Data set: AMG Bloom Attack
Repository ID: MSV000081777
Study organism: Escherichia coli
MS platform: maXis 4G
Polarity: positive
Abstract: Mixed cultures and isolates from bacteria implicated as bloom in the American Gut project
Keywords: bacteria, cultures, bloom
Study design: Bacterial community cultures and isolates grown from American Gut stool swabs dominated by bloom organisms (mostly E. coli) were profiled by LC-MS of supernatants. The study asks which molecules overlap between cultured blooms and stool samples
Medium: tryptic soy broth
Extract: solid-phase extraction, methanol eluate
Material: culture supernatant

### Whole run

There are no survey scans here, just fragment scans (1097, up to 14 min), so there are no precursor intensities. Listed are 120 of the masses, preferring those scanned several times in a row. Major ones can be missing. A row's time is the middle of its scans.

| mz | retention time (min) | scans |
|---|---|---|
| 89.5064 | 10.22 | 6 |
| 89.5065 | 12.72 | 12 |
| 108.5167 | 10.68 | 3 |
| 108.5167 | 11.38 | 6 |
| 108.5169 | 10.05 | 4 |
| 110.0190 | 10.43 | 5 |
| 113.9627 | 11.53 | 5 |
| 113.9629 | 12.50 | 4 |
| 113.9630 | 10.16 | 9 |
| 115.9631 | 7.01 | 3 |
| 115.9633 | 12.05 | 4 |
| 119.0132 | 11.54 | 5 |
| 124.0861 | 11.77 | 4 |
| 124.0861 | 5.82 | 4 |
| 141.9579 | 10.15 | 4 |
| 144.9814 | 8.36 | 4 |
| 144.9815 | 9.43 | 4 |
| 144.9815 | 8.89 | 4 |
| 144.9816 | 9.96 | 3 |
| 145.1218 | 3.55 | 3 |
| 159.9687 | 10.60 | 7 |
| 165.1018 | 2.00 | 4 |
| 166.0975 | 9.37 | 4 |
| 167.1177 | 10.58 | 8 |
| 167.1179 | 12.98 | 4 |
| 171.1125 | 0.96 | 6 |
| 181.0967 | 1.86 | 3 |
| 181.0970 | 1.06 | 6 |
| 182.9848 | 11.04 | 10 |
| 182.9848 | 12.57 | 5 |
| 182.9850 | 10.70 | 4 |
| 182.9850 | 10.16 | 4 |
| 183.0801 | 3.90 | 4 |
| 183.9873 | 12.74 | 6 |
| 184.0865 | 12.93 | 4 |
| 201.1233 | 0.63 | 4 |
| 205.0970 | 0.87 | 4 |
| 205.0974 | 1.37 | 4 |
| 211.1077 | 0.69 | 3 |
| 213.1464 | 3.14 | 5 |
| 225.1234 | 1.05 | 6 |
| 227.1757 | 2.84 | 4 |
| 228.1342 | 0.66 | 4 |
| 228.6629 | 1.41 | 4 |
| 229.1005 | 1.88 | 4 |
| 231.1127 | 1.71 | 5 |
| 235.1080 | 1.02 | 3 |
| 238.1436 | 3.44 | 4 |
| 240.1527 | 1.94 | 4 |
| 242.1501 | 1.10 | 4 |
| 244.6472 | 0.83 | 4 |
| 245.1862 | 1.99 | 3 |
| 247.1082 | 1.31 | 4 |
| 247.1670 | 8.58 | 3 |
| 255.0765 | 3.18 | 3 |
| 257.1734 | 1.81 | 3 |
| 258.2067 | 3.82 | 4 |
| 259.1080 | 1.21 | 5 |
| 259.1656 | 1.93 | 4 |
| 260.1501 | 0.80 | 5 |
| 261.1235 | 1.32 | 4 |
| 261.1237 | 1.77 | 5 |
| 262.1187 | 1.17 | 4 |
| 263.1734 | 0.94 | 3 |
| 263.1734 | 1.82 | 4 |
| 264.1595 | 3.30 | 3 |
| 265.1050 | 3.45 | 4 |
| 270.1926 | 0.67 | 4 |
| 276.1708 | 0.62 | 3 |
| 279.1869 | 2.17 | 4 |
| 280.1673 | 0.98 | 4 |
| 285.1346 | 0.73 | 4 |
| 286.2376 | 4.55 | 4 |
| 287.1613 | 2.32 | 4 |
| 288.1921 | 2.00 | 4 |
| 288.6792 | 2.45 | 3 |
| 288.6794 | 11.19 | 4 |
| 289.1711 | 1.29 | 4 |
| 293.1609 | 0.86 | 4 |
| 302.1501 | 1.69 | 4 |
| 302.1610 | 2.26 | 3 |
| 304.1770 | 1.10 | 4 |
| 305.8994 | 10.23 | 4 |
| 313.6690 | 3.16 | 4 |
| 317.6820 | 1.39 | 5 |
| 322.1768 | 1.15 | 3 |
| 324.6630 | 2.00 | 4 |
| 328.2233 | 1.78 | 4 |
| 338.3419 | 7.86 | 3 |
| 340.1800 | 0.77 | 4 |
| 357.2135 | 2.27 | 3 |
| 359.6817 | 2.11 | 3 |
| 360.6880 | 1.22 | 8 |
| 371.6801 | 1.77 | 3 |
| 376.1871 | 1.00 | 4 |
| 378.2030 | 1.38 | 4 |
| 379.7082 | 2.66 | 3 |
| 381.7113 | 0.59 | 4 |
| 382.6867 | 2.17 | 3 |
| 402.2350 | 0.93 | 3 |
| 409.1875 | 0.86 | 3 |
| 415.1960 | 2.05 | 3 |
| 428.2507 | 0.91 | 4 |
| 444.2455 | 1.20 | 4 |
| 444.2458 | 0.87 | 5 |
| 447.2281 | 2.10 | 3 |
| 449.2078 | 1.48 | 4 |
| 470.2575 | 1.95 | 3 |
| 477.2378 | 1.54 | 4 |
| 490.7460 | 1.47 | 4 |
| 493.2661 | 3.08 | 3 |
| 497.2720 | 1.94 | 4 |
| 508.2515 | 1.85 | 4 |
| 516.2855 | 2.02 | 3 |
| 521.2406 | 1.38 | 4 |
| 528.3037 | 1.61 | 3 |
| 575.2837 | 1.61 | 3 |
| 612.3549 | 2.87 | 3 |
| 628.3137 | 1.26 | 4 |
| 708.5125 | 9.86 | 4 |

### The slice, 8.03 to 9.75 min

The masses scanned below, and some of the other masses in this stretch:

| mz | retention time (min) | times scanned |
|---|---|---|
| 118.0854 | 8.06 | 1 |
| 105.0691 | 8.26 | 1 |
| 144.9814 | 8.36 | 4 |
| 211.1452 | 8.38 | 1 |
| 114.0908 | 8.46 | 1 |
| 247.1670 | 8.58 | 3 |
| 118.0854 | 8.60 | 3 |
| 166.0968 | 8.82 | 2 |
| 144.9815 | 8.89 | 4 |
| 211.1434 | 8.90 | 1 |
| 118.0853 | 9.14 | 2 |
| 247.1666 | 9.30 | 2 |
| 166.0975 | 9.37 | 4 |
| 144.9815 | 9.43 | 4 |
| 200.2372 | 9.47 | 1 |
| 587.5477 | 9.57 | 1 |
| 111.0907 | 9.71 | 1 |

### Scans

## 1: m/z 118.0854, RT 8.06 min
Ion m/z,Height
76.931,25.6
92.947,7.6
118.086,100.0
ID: Ion formula C5H12NO2+; adduct and structure open. A better scan would help confirm this.

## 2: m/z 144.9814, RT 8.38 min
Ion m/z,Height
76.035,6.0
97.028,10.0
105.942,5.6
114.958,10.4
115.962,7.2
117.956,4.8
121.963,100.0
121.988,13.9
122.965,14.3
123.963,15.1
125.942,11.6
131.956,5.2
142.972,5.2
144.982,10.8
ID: Tentative composition C2H7ClO3P+. A better scan would help confirm this. Much of the strong signal is not assigned to this ion.

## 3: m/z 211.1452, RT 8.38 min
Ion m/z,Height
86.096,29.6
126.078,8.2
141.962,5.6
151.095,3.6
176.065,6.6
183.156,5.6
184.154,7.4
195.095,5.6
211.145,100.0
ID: Ion C11H19N2O2+, likely [M+H]+ of C11H18N2O2; structure open. Estimated probability 0.82. Class: Carboxylic acids and derivatives. A better scan would help confirm this.
Structure candidates for C11H18N2O2 [M+H]+, most likely first:
  Cyclo(proline-leucine), CC(C)CC1NC(=O)C2CCCN2C1=O 19%
  none of these 81%

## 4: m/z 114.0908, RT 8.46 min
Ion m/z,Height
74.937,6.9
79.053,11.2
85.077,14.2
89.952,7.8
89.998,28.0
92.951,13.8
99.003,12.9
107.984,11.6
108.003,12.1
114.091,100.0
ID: Ion formula C6H12NO+; adduct and structure open. A better scan would help confirm this.

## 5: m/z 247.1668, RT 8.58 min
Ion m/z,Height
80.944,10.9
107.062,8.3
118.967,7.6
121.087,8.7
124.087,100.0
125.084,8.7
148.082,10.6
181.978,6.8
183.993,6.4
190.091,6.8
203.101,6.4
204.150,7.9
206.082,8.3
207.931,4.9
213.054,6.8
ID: Tentative composition C12H19N6+. Estimated probability 0.79.

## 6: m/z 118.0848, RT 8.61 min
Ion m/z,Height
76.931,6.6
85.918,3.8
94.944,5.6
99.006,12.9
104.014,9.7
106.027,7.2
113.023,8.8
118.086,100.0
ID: Likely inorganic or metal-containing ion. A better scan would help confirm this. Estimated probability 0.70.

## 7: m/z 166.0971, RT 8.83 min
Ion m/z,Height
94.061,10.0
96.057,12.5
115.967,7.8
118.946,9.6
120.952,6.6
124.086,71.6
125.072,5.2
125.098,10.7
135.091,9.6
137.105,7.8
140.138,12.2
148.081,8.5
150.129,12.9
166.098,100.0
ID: Ion formula C8H12N3O+; adduct and structure open. A better scan would help confirm this.

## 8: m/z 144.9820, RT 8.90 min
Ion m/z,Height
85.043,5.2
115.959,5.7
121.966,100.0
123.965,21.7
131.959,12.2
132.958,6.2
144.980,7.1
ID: Likely inorganic or metal-containing ion. Estimated probability 0.80.

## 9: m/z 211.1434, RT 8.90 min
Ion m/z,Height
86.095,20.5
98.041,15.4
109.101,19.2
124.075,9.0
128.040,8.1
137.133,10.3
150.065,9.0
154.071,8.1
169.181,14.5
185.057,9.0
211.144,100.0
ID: Ion C11H19N2O2+, likely [M+H]+ of C11H18N2O2; structure open. A better scan would help confirm this. Estimated probability 0.73.

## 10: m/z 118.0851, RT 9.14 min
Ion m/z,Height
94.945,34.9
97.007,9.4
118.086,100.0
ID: Tentative composition C5H12NO2+. A better scan would help confirm this.

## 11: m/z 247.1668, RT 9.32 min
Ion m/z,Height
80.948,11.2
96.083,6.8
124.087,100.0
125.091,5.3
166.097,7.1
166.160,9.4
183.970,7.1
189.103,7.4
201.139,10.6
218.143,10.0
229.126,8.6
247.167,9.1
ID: Ion formula C12H19N6+; adduct and structure open. A better scan would help confirm this. Estimated probability 0.97.

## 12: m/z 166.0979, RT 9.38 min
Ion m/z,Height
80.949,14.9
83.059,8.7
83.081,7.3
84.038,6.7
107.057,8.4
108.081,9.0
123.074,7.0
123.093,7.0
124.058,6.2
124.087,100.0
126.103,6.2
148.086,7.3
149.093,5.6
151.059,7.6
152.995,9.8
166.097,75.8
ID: Ion C8H12N3O+, likely [M+H]+ of C8H11N3O; structure open. A better scan would help confirm this. Estimated probability 0.93.
Structure candidates for C8H11N3O [M+H]+, most likely first:
  N-(2,5-dimethylpyrimidin-4-yl)acetamide, CC(=O)Nc1nc(C)ncc1C (in silico) 7%
  N-(2,6-dimethylpyrimidin-4-yl)acetamide, CC(=O)Nc1cc(C)nc(C)n1 (in silico) 6%
  N-(4,6-dimethylpyrimidin-2-yl)acetamide, CC(=O)Nc1nc(C)cc(C)n1 5%
  none of these 82%

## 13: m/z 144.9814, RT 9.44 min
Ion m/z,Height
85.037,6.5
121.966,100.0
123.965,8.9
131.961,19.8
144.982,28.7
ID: Likely inorganic or metal-containing ion. Estimated probability 0.80.

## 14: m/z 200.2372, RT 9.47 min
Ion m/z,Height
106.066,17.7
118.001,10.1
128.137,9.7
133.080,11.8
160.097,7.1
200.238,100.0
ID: Tentative composition C13H30N+.

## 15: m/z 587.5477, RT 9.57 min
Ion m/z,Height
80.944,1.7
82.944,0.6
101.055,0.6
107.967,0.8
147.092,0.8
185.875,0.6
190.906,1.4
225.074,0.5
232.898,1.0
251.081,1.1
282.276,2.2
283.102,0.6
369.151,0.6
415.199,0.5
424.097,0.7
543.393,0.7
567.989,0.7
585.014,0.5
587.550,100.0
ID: Ion formula C36H72N2NaO2+; adduct and structure open. This ion alone may not settle the call.

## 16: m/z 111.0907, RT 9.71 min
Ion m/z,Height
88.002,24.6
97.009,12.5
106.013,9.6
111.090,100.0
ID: Tentative composition C6H11N2+. A better scan would help confirm this.

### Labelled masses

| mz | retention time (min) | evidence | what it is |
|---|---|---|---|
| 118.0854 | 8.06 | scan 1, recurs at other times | probably C5H12NO2+ (perhaps background, or a peak's tail) |
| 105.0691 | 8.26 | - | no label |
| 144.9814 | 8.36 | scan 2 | tentatively C2H7ClO3P+ (the spectrum may be mixed) |
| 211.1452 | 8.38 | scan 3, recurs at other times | probably C11H18N2O2 [M+H]+ (perhaps background, or a peak's tail) |
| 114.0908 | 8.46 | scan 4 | probably C6H12NO+ |
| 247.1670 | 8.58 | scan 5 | tentatively C12H19N6+ |
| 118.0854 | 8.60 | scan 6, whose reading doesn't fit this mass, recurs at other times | no label (perhaps background, or a peak's tail) |
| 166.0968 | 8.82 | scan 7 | probably C8H12N3O+ |
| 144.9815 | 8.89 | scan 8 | probably an inorganic or metal-containing ion |
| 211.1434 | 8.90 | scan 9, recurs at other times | probably C11H18N2O2 [M+H]+ (perhaps background, or a peak's tail) |
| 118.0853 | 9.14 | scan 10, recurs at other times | tentatively C5H12NO2+ (perhaps background, or a peak's tail) |
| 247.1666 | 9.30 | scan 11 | probably C12H19N6+ |
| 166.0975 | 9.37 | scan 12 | probably C8H11N3O [M+H]+ |
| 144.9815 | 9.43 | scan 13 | probably an inorganic or metal-containing ion |
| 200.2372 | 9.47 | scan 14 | tentatively C13H30N+ |
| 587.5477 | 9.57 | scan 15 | probably C36H72N2NaO2+ |
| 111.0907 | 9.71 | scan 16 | tentatively C6H11N2+ |